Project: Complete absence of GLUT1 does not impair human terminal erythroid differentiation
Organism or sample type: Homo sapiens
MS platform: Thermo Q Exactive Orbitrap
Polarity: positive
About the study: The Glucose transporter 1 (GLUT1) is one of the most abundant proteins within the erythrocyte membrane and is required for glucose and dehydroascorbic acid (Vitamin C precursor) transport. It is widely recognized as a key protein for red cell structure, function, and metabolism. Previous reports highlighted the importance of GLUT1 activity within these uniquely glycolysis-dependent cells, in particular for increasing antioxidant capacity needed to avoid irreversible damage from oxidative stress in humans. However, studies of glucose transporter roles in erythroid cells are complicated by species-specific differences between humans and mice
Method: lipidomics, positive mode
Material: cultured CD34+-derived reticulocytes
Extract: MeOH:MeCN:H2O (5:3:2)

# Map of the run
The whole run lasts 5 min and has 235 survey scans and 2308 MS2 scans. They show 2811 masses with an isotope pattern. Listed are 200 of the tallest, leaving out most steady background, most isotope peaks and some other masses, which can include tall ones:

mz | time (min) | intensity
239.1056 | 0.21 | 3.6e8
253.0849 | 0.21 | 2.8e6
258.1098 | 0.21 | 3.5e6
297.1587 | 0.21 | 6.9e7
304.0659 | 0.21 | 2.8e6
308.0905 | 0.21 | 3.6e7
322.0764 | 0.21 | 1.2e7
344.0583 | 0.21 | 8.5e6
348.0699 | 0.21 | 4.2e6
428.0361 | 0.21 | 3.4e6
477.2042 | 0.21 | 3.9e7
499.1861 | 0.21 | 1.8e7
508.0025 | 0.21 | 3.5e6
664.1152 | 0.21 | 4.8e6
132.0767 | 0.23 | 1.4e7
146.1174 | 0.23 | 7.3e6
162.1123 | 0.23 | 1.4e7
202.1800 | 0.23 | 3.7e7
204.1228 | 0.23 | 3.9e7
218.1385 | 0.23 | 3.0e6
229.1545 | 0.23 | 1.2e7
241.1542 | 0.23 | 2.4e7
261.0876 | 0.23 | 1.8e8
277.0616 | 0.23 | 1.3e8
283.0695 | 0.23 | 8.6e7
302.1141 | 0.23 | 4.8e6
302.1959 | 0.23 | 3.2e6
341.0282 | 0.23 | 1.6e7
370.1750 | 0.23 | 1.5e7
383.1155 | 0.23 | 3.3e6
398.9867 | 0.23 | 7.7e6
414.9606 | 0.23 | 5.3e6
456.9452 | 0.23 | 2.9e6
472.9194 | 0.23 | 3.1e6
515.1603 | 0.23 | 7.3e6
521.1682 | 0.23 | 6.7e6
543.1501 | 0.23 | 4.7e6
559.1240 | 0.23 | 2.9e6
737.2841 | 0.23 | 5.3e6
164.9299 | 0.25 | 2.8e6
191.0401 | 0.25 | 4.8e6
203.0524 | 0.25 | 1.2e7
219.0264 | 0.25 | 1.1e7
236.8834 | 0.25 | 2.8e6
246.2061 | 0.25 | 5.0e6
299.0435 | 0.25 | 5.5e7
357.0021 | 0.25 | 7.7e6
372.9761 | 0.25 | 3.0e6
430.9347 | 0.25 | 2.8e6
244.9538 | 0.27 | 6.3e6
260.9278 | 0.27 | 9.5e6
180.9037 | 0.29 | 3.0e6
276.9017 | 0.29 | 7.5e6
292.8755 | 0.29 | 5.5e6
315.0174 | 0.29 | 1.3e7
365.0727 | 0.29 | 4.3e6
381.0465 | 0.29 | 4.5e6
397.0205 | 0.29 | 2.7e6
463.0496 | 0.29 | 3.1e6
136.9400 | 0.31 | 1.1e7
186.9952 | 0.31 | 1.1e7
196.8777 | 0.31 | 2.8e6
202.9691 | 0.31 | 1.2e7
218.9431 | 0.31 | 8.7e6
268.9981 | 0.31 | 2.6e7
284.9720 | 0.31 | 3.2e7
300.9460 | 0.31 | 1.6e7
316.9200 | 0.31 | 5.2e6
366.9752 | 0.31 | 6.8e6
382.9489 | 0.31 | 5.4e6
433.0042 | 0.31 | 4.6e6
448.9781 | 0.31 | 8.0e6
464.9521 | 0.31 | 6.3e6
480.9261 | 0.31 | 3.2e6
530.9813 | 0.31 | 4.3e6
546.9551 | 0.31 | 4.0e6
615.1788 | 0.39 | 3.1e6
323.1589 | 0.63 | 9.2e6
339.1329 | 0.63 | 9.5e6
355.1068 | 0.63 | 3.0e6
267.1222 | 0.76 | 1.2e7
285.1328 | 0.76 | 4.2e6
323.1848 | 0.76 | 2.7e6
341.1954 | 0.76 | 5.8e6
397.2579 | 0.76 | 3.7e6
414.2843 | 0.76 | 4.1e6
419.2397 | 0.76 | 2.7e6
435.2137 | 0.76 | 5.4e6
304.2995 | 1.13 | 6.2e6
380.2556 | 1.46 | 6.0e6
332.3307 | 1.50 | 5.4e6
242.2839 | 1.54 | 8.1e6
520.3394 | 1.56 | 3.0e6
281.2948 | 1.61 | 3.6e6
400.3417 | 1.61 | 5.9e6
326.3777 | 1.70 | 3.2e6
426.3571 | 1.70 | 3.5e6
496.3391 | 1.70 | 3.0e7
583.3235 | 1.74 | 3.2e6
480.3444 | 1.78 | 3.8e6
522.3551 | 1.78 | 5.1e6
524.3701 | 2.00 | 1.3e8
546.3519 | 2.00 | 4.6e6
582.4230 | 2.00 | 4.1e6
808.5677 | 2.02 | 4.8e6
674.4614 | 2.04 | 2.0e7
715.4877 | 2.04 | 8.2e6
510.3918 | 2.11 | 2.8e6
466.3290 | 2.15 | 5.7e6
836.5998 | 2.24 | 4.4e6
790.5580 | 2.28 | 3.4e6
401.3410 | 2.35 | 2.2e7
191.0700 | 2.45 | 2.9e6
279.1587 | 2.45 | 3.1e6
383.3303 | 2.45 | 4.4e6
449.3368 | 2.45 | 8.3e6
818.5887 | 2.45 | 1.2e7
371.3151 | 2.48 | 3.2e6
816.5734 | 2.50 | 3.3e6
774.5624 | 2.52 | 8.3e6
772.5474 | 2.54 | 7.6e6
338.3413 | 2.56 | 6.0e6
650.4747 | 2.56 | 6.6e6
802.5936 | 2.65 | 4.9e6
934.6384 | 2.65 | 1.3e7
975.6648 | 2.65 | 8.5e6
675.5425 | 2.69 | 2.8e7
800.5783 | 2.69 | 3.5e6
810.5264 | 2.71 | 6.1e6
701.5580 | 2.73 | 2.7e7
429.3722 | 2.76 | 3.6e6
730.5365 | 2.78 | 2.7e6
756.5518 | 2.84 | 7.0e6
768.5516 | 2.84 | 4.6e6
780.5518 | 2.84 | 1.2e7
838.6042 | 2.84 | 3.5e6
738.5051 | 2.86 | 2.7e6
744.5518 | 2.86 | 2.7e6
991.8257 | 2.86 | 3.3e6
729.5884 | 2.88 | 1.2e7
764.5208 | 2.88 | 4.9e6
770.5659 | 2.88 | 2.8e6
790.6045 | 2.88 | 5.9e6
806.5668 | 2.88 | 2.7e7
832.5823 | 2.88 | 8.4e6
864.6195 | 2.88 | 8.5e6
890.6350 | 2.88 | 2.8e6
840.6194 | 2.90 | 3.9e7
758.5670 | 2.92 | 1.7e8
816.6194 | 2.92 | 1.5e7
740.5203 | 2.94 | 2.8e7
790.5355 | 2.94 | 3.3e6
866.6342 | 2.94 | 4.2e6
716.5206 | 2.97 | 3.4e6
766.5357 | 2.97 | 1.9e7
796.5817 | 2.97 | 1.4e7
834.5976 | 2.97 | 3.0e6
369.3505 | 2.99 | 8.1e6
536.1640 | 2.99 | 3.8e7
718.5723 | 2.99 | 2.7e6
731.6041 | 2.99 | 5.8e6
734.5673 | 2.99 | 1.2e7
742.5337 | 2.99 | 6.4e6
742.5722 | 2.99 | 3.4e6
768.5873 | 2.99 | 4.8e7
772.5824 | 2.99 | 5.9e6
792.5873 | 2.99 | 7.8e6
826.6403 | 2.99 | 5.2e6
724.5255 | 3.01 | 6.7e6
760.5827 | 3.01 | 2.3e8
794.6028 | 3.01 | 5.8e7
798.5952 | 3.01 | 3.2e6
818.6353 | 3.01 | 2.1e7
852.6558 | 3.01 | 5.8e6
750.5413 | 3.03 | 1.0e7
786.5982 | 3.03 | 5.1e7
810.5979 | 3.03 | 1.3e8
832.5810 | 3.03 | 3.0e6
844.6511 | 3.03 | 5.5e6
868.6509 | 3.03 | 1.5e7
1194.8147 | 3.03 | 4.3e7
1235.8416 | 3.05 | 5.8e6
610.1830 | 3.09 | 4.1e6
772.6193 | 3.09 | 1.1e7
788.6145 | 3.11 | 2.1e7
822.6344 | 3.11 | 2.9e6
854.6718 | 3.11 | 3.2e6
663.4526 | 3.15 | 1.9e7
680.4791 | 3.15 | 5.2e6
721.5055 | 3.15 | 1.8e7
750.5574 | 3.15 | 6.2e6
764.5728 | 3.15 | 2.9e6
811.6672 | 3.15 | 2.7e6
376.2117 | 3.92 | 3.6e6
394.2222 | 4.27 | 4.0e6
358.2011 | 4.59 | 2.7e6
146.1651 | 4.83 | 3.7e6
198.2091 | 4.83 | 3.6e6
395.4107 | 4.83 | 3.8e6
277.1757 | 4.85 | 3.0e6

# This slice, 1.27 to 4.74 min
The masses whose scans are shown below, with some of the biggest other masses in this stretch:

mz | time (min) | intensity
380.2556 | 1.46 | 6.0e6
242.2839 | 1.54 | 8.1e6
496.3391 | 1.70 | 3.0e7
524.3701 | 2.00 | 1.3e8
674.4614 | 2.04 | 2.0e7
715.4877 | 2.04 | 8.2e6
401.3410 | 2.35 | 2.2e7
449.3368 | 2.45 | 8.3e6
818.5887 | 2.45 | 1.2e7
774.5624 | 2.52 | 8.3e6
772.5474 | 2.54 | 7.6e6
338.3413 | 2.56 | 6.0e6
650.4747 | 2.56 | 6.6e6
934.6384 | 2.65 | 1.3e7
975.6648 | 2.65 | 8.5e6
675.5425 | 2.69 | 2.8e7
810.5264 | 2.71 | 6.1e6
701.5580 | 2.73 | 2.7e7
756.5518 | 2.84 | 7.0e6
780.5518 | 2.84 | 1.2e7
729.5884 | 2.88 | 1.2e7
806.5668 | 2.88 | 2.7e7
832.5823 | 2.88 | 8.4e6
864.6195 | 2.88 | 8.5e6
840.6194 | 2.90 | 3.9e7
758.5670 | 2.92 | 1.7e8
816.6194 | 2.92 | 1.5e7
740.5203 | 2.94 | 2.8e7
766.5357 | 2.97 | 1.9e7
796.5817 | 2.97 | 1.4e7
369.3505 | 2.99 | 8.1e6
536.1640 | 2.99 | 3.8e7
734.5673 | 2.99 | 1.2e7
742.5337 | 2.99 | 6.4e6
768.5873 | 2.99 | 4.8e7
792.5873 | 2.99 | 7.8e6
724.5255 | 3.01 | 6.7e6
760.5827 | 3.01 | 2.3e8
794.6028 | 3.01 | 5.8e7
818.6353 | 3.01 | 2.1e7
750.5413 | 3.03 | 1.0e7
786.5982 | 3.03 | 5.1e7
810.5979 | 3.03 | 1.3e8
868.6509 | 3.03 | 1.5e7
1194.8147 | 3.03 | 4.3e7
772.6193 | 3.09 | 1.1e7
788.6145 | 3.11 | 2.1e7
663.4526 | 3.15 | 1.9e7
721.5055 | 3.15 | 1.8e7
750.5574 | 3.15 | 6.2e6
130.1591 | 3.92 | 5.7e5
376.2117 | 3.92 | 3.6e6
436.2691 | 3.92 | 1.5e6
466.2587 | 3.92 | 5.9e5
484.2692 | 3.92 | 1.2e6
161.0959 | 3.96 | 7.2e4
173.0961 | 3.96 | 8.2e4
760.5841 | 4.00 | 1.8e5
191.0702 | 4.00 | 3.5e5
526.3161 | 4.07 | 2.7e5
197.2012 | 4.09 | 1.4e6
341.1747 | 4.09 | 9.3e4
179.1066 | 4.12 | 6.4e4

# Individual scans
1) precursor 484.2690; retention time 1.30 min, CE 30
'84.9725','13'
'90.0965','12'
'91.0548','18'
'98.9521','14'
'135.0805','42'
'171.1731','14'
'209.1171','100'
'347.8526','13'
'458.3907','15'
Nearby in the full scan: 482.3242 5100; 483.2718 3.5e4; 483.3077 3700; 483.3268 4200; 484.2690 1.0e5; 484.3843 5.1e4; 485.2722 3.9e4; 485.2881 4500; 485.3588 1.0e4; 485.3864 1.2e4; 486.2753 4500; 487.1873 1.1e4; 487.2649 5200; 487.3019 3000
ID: Best ion formula, uncertain: C28H38NO6+. This ion alone may not settle the call. Confidence 0.90.
Peak formulas, by exact mass:
- 91.0548 C7H7+
- 135.0805 C9H11O+
- 209.1171 C12H17O3+

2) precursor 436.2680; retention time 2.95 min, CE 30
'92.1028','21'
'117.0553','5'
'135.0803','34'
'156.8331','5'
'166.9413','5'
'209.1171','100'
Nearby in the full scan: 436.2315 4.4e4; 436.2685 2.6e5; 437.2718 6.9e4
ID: [M+NH4]+ of C24H34O6, probably CC(C)OCC(O)COc1ccc(C(C)(C)c2ccc(OCC(O)CO)cc2)cc1. Confidence 0.77. Class: Benzene and substituted derivatives.
Peak formulas, by exact mass:
- 117.0553 C5H9O3+
- 135.0803 C9H11O+
- 209.1171 C12H17O3+
Chance of each structure for C24H34O6 [M+NH4]+:
- CC(C)OCC(O)COc1ccc(C(C)(C)c2ccc(OCC(O)CO)cc2)cc1 77%
- none of these 23%

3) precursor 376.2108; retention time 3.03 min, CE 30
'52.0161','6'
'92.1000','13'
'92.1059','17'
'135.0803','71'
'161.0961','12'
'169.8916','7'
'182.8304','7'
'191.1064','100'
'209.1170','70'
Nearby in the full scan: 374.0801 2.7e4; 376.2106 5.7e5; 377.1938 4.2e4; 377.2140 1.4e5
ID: [M+NH4]+ of C21H26O5, probably Bisphenol A (2,3-dihydroxypropyl) glycidyl ether, CC(C)(c1ccc(OCC(O)CO)cc1)c1ccc(OCC2CO2)cc1. Confidence 0.87. Class: Benzene and substituted derivatives.
Peak formulas, by exact mass:
- 135.0803 C9H11O+
- 161.0961 C11H13O+
- 191.1064 C12H15O2+ (piece *C(C)(C)c1ccc(OCC2CO2)cc1)
- 209.1170 C12H17O3+ (piece *C(C)(C)c1ccc(OCC(O)CO)cc1)
Chance of each structure for C21H26O5 [M+NH4]+:
- Bisphenol A (2,3-dihydroxypropyl) glycidyl ether, CC(C)(c1ccc(OCC(O)CO)cc1)c1ccc(OCC2CO2)cc1 87%
- none of these 13%

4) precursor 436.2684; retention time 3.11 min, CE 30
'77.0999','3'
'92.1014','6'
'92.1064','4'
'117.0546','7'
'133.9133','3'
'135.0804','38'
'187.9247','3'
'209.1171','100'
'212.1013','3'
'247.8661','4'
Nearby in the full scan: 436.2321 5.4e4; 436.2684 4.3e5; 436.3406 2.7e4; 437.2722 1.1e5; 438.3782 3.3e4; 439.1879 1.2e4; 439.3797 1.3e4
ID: [M+NH4]+ of C24H34O6, probably CC(C)OCC(O)COc1ccc(C(C)(C)c2ccc(OCC(O)CO)cc2)cc1. Confidence 0.78. Class: Benzene and substituted derivatives.
Peak formulas, by exact mass:
- 117.0546 C5H9O3+
- 135.0804 C9H11O+
- 209.1171 C12H17O3+
Chance of each structure for C24H34O6 [M+NH4]+:
- CC(C)OCC(O)COc1ccc(C(C)(C)c2ccc(OCC(O)CO)cc2)cc1 78%
- none of these 22%

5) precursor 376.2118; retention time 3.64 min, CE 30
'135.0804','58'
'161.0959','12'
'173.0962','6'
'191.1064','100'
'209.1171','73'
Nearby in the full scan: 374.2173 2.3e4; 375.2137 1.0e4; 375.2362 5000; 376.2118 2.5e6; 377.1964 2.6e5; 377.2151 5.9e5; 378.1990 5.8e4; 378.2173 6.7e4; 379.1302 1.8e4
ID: [M+NH4]+ of C21H26O5, probably Bisphenol A (2,3-dihydroxypropyl) glycidyl ether, CC(C)(c1ccc(OCC(O)CO)cc1)c1ccc(OCC2CO2)cc1. Confidence 0.88. Class: Benzene and substituted derivatives.
Peak formulas, by exact mass:
- 135.0804 C9H11O+
- 161.0959 C11H13O+
- 173.0962 C12H13O+
- 191.1064 C12H15O2+ (piece *C(C)(C)c1ccc(OCC2CO2)cc1)
- 209.1171 C12H17O3+ (piece *C(C)(C)c1ccc(OCC(O)CO)cc1)
Chance of each structure for C21H26O5 [M+NH4]+:
- Bisphenol A (2,3-dihydroxypropyl) glycidyl ether, CC(C)(c1ccc(OCC(O)CO)cc1)c1ccc(OCC2CO2)cc1 88%
- none of these 12%

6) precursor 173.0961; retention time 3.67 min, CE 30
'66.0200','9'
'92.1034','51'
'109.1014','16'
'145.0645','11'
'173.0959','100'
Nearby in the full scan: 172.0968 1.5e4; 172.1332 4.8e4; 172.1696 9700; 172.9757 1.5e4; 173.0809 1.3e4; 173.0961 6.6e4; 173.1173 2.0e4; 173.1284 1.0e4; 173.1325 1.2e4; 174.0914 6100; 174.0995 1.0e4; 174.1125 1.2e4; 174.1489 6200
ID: Best ion formula, uncertain: C12H13O+. A better scan would help confirm this. The spectrum may be mixed.

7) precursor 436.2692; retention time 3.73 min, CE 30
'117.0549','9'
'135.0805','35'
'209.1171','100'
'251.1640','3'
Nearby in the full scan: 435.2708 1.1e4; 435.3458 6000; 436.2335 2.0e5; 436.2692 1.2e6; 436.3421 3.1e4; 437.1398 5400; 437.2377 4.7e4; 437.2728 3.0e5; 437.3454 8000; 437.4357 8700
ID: [M+NH4]+ of C24H34O6, probably CC(C)OCC(O)COc1ccc(C(C)(C)c2ccc(OCC(O)CO)cc2)cc1. Confidence 0.78. Class: Benzene and substituted derivatives.
Peak formulas, by exact mass:
- 117.0549 C5H9O3+
- 135.0805 C9H11O+
- 209.1171 C12H17O3+
Chance of each structure for C24H34O6 [M+NH4]+:
- CC(C)OCC(O)COc1ccc(C(C)(C)c2ccc(OCC(O)CO)cc2)cc1 78%
- none of these 22%

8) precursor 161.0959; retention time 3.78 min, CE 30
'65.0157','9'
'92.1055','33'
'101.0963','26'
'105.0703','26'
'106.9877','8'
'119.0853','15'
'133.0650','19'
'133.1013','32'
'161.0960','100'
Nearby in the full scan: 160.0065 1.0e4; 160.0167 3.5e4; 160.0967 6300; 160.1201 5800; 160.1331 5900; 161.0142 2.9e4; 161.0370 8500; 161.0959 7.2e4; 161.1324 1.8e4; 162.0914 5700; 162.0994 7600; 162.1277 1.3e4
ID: Composition C11H13O+; not identified further. Confidence 1.00. The spectrum may be mixed.
Peak formulas, by exact mass:
- 105.0703 C8H9+ loss of C3H4O
- 119.0853 C9H11+ loss of C2H2O
- 133.0650 C9H9O+ loss of C2H4
- 133.1013 C10H13+ loss of CO
- 161.0960 C11H13O+ (precursor)

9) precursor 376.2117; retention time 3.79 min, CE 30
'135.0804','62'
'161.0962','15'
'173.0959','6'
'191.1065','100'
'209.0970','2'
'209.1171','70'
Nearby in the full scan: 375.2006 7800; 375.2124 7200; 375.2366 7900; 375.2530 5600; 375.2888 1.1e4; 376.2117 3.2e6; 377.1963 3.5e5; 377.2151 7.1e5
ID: [M+NH4]+ of C21H26O5, probably Bisphenol A (2,3-dihydroxypropyl) glycidyl ether, CC(C)(c1ccc(OCC(O)CO)cc1)c1ccc(OCC2CO2)cc1. Confidence 0.88. Class: Benzene and substituted derivatives.
Peak formulas, by exact mass:
- 135.0804 C9H11O+
- 161.0962 C11H13O+
- 173.0959 C12H13O+
- 191.1065 C12H15O2+ (piece *C(C)(C)c1ccc(OCC2CO2)cc1)
- 209.1171 C12H17O3+ (piece *C(C)(C)c1ccc(OCC(O)CO)cc1)
Chance of each structure for C21H26O5 [M+NH4]+:
- Bisphenol A (2,3-dihydroxypropyl) glycidyl ether, CC(C)(c1ccc(OCC(O)CO)cc1)c1ccc(OCC2CO2)cc1 88%
- none of these 12%

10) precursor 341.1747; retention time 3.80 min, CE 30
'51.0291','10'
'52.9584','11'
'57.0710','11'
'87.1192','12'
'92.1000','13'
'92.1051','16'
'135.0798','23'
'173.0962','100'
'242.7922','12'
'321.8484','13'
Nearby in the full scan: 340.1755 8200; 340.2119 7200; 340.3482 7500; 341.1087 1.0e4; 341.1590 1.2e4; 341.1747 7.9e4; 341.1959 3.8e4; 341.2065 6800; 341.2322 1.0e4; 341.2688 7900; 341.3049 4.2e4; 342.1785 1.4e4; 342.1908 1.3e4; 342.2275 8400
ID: [M+H]+ of C21H24O4, probably Bisphenol A diglycidyl ether, CC(C)(c1ccc(OCC2CO2)cc1)c1ccc(OCC2CO2)cc1. A better scan would help confirm this. Confidence 0.79. The spectrum may be mixed.
Peak formulas, by exact mass:
- 57.0710 C4H9+
- 173.0962 C12H13O+
Chance of each structure:
- Bisphenol A diglycidyl ether, CC(C)(c1ccc(OCC2CO2)cc1)c1ccc(OCC2CO2)cc1 as [M+H]+ 79%
- Bisphenol A (2,3-dihydroxypropyl) glycidyl ether, CC(C)(c1ccc(OCC(O)CO)cc1)c1ccc(OCC2CO2)cc1 as [M+H-H2O]+ 3%
- none of these 18%

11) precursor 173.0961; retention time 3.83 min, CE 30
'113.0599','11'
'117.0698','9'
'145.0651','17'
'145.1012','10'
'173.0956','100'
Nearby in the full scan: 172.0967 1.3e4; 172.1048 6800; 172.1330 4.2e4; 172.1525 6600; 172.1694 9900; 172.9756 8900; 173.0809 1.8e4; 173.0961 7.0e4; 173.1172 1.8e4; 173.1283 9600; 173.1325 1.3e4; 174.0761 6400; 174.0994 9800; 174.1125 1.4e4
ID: Likely formula C12H12O ([M+H]+, ion C12H13O+). Confidence 0.72. The spectrum may be mixed.
Peak formulas, by exact mass:
- 117.0698 C9H9+ loss of C3H4O
- 145.0651 C10H9O+ loss of C2H4
- 145.1012 C11H13+ loss of CO
- 173.0956 C12H13O+ (precursor)
Chance of each structure for C12H12O [M+H]+:
- 2-ethoxynaphthalene, CCOc1ccc2ccccc2c1 37%
- 3-methylidene-1,2,2a,8b-tetrahydrocyclobuta[c]chromene, C=C1Oc2ccccc2C2CCC12 10%
- tetracyclo[6.3.1.01,5.05,11]dodeca-6,9-dien-12-one, O=C1C2C=CC3C4(C=C2)CCCC134 7%
- none of these 46%

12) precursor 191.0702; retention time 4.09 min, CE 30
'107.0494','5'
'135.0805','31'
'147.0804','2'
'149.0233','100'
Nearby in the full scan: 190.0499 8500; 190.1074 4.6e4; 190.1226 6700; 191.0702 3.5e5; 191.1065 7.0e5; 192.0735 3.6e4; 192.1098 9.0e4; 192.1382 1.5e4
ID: Composition C11H11O3+; not identified further. Confidence 0.96.
Peak formulas, by exact mass:
- 107.0494 C7H7O+ loss of C4H4O2
- 135.0805 C9H11O+ loss of C2O2
- 149.0233 C8H5O3+ loss of C3H6
Chance of each structure for C11H12O4 [M+H-H2O]+:
- 2-propoxycarbonylbenzoic acid, CCCOC(=O)c1ccccc1C(=O)O 12%
- none of these 88%

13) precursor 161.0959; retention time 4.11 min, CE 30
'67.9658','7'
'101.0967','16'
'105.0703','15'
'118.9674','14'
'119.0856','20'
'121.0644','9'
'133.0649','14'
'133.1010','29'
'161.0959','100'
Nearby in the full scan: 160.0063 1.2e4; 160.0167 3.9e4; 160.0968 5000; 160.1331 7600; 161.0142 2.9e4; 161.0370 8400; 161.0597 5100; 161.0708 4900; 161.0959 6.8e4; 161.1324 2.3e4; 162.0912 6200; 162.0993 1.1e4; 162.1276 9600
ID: Composition C11H13O+; not identified further. Confidence 1.00.
Peak formulas, by exact mass:
- 105.0703 C8H9+ loss of C3H4O
- 119.0856 C9H11+ loss of C2H2O
- 121.0644 C8H9O+ loss of C3H4
- 133.0649 C9H9O+ loss of C2H4
- 133.1010 C10H13+ loss of CO
- 161.0959 C11H13O+ (precursor)

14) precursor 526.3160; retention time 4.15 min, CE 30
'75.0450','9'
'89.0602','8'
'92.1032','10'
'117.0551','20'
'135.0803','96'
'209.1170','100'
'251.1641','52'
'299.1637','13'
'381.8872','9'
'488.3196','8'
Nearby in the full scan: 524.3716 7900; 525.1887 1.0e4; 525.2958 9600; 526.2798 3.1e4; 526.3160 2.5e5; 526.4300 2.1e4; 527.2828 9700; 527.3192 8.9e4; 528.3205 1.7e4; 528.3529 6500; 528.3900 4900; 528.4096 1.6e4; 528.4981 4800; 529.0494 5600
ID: Likely formula C31H40O6 ([M+NH4]+, ion C31H44NO6+). Confidence 0.93. Class: Benzene and substituted derivatives.
Peak formulas, by exact mass:
- 75.0450 C3H7O2+
- 117.0551 C5H9O3+
- 135.0803 C9H11O+
- 209.1170 C12H17O3+
- 251.1641 C15H23O3+
Chance of each structure for C31H40O6 [M+NH4]+:
- CC(C)OCC(O)COc1ccc(C(C)(C)c2ccc(OCC(O)COCc3ccccc3)cc2)cc1 (in silico) 21%
- none of these 79%

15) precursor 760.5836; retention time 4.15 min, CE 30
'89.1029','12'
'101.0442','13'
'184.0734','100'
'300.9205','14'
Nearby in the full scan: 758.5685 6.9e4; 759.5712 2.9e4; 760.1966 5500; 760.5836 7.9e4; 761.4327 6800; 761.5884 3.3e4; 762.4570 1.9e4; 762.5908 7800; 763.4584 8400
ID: Likely formula C42H82NO8P ([M+H]+, ion C42H83NO8P+). Confidence 0.95. Class: Glycerophospholipids.
Peak formulas, by exact mass:
- 184.0734 C5H15NO4P+

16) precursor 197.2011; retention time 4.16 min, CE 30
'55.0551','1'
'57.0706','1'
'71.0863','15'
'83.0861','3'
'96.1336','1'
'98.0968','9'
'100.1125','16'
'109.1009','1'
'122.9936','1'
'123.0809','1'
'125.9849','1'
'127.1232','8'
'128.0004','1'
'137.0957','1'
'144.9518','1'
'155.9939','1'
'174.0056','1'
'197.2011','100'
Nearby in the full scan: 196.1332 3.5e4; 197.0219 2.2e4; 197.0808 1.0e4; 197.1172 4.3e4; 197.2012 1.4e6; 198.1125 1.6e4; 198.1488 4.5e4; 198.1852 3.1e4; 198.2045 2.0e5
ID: Composition C12H25N2+; not identified further. Confidence 0.99.
Peak formulas, by exact mass:
- 55.0551 C4H7+
- 57.0706 C4H9+
- 71.0863 C5H11+
- 83.0861 C6H11+
- 98.0968 C6H12N+ loss of C6H13N
- 100.1125 C6H14N+ loss of C6H11N
- 109.1009 C8H13+ loss of C4H12N2
- 127.1232 C7H15N2+ loss of C5H10
- 197.2011 C12H25N2+ (precursor)

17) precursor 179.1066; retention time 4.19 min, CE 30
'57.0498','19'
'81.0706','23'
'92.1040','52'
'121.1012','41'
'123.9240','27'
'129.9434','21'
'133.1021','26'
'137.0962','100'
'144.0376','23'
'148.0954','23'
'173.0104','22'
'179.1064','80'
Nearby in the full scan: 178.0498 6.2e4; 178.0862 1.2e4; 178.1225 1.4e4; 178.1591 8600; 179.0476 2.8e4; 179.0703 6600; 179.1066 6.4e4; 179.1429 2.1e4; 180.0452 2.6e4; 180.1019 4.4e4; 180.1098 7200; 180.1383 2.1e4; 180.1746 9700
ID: Composition C11H15O2+; not identified further. Confidence 0.96.
Peak formulas, by exact mass:
- 81.0706 C6H9+ loss of C5H6O2
- 121.1012 C9H13+ loss of C2H2O2
- 133.1021 C10H13+ loss of CH2O2
- 137.0962 C9H13O+ loss of C2H2O
- 179.1064 C11H15O2+ (precursor)

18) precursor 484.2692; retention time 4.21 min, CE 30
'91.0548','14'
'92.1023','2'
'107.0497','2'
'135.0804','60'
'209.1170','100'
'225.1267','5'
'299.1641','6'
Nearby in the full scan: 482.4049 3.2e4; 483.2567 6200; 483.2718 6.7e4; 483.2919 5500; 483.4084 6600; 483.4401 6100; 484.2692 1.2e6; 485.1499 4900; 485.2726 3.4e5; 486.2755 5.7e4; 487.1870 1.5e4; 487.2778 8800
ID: Likely formula C28H34O6 ([M+NH4]+, ion C28H38NO6+). Confidence 0.99. Class: Benzene and substituted derivatives.
Peak formulas, by exact mass:
- 91.0548 C7H7+
- 135.0804 C9H11O+
- 209.1170 C12H17O3+
- 299.1641 C19H23O3+
Chance of each structure for C28H34O6 [M+NH4]+:
- CC(C)(c1ccc(OCC(O)CO)cc1)c1ccc(OCC(O)COCc2ccccc2)cc1 (in silico) 22%
- none of these 78%

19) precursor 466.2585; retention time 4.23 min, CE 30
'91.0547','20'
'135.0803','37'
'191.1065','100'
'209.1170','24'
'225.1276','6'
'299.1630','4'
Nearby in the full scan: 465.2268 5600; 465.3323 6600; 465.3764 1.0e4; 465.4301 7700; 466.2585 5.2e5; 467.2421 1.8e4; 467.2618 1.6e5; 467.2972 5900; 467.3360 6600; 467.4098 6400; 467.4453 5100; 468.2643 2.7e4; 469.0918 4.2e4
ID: Likely formula C28H32O5 ([M+NH4]+, ion C28H36NO5+). Confidence 0.93. Class: Benzene and substituted derivatives.
Peak formulas, by exact mass:
- 91.0547 C7H7+
- 135.0803 C9H11O+
- 191.1065 C12H15O2+
- 209.1170 C12H17O3+
- 225.1276 C16H17O+
Chance of each structure for C28H32O5 [M+NH4]+:
- CC(C)(c1ccc(OCC(O)COCc2ccccc2)cc1)c1ccc(OCC2CO2)cc1 (in silico) 19%
- none of these 81%

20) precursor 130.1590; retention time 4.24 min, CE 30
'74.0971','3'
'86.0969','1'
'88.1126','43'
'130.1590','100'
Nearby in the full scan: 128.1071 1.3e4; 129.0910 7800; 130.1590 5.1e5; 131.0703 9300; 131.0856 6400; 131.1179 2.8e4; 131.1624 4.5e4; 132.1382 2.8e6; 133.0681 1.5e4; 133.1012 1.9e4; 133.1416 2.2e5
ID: Composition C8H20N+; not identified further. Confidence 1.00. Class: Organonitrogen compounds.
Peak formulas, by exact mass:
- 74.0971 C4H12N+ loss of C4H8
- 88.1126 C5H14N+ loss of C3H6
- 130.1590 C8H20N+ (precursor)

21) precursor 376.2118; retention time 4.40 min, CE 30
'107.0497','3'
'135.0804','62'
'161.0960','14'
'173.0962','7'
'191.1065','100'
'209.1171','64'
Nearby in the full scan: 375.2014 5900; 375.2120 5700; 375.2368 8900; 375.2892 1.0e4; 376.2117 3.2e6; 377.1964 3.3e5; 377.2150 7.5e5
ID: [M+NH4]+ of C21H26O5, probably Bisphenol A (2,3-dihydroxypropyl) glycidyl ether, CC(C)(c1ccc(OCC(O)CO)cc1)c1ccc(OCC2CO2)cc1. Confidence 0.88. Class: Benzene and substituted derivatives.
Peak formulas, by exact mass:
- 135.0804 C9H11O+
- 161.0960 C11H13O+
- 173.0962 C12H13O+
- 191.1065 C12H15O2+ (piece *C(C)(C)c1ccc(OCC2CO2)cc1)
- 209.1171 C12H17O3+ (piece *C(C)(C)c1ccc(OCC(O)CO)cc1)
Chance of each structure for C21H26O5 [M+NH4]+:
- Bisphenol A (2,3-dihydroxypropyl) glycidyl ether, CC(C)(c1ccc(OCC(O)CO)cc1)c1ccc(OCC2CO2)cc1 88%
- none of these 12%

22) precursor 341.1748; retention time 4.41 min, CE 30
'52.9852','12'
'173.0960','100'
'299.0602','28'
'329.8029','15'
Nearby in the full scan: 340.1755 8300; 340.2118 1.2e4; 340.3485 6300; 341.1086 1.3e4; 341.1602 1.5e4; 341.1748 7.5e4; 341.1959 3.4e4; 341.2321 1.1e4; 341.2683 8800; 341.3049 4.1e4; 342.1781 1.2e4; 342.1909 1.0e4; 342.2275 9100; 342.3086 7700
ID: [M+H]+ of C21H24O4, probably Bisphenol A diglycidyl ether, CC(C)(c1ccc(OCC2CO2)cc1)c1ccc(OCC2CO2)cc1. A better scan would help confirm this. Confidence 0.79. The spectrum may be mixed.
Peak formulas, by exact mass:
- 173.0960 C12H13O+
Chance of each structure:
- Bisphenol A diglycidyl ether, CC(C)(c1ccc(OCC2CO2)cc1)c1ccc(OCC2CO2)cc1 as [M+H]+ 79%
- Bisphenol A (2,3-dihydroxypropyl) glycidyl ether, CC(C)(c1ccc(OCC(O)CO)cc1)c1ccc(OCC2CO2)cc1 as [M+H-H2O]+ 3%
- none of these 18%

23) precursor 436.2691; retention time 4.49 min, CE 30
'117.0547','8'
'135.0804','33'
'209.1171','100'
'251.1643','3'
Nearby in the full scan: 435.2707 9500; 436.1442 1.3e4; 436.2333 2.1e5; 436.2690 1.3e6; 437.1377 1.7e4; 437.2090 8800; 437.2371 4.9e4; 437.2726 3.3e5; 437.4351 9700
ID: [M+NH4]+ of C24H34O6, probably CC(C)OCC(O)COc1ccc(C(C)(C)c2ccc(OCC(O)CO)cc2)cc1. Confidence 0.78. Class: Benzene and substituted derivatives.
Peak formulas, by exact mass:
- 117.0547 C5H9O3+
- 135.0804 C9H11O+
- 209.1171 C12H17O3+
Chance of each structure for C24H34O6 [M+NH4]+:
- CC(C)OCC(O)COc1ccc(C(C)(C)c2ccc(OCC(O)CO)cc2)cc1 78%
- none of these 22%

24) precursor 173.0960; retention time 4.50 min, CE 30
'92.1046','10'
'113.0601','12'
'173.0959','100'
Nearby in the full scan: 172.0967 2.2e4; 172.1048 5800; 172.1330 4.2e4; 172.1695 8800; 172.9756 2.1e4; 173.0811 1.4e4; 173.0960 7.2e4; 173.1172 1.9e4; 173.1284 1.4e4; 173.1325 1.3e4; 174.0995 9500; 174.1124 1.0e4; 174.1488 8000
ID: Best ion formula, uncertain: C12H13O+. A better scan would help confirm this. The spectrum may be mixed.

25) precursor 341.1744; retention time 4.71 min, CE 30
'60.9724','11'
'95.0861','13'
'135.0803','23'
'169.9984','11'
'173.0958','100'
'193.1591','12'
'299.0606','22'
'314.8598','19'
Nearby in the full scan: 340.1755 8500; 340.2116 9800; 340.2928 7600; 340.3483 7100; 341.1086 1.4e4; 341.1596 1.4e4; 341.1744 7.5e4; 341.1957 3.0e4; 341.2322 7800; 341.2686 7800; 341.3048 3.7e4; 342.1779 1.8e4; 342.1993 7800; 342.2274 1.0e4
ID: [M+H]+ of C21H24O4; a weak lead is Bisphenol A diglycidyl ether, CC(C)(c1ccc(OCC2CO2)cc1)c1ccc(OCC2CO2)cc1 or something close to it. Confidence 0.63. The spectrum may be mixed.
Peak formulas, by exact mass:
- 95.0861 C7H11+
- 135.0803 C9H11O+
- 173.0958 C12H13O+
- 193.1591 C13H21O+
Chance of each structure:
- Bisphenol A diglycidyl ether, CC(C)(c1ccc(OCC2CO2)cc1)c1ccc(OCC2CO2)cc1 as [M+H]+ 26%
- Bisphenol A (2,3-dihydroxypropyl) glycidyl ether, CC(C)(c1ccc(OCC(O)CO)cc1)c1ccc(OCC2CO2)cc1 as [M+H-H2O]+ 15%
- C#CCOc1ccc(C(C)(C)c2ccc(OCC(O)CO)cc2)cc1 as [M+H]+ 8%
- none of these 51%

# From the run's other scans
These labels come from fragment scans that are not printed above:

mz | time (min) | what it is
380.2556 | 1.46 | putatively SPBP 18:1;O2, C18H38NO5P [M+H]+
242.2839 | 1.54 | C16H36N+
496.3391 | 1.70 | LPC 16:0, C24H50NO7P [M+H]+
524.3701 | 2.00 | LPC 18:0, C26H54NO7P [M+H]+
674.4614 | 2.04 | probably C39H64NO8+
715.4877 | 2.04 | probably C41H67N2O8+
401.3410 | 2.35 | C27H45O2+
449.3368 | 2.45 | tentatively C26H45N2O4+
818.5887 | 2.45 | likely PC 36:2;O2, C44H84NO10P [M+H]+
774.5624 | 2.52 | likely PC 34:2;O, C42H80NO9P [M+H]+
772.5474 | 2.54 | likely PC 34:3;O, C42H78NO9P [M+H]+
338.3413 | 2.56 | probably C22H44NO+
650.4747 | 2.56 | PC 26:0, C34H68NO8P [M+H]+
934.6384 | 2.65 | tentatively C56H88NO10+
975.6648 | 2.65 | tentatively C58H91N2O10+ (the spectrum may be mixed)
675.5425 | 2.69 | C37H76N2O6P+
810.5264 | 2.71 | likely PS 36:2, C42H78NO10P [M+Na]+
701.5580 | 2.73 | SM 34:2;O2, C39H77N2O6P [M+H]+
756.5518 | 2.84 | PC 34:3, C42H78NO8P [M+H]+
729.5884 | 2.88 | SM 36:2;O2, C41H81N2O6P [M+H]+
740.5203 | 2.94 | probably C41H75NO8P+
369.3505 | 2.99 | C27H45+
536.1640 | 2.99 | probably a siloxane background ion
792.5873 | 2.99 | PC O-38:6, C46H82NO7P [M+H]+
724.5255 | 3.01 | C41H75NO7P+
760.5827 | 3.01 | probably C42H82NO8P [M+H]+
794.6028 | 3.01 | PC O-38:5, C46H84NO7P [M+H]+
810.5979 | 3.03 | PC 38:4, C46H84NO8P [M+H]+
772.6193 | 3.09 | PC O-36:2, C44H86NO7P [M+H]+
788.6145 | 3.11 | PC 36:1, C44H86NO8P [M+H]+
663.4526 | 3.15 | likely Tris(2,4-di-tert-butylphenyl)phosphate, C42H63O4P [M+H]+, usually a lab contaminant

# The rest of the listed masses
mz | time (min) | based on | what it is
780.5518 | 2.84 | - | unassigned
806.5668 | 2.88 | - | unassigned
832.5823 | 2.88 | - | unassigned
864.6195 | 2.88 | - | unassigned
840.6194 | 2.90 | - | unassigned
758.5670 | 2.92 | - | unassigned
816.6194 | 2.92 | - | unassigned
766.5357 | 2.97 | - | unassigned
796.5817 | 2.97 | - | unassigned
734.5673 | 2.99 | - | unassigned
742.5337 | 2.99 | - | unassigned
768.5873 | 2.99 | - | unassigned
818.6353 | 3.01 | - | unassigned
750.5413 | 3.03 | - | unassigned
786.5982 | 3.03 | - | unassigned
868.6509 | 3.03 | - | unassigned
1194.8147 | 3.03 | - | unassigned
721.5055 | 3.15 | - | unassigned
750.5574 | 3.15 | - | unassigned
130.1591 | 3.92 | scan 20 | C8H20N+
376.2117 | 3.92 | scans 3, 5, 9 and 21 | likely Bisphenol A (2,3-dihydroxypropyl) glycidyl ether, C21H26O5 [M+NH4]+, usually a lab contaminant
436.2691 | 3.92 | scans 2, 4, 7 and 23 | likely CC(C)OCC(O)COc1ccc(C(C)(C)c2ccc(OCC(O)CO)cc2)cc1, C24H34O6 [M+NH4]+, usually a lab contaminant
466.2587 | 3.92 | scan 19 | probably C28H32O5 [M+NH4]+
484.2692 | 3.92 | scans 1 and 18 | probably C28H34O6 [M+NH4]+
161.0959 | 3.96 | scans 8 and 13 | C11H13O+ (the spectrum may be mixed)
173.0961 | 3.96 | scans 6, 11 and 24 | probably C12H12O [M+H]+ (the spectrum may be mixed)
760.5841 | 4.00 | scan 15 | probably C42H82NO8P [M+H]+
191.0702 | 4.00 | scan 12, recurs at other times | C11H11O3+ (perhaps background, or a peak's tail)
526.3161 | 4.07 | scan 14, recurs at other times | probably C31H40O6 [M+NH4]+ (perhaps background, or a peak's tail)
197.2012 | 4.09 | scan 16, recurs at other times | C12H25N2+ (perhaps background, or a peak's tail)
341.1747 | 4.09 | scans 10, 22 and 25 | likely Bisphenol A diglycidyl ether, C21H24O4 [M+H]+ (the spectrum may be mixed), usually a lab contaminant
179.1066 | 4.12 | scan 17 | C11H15O2+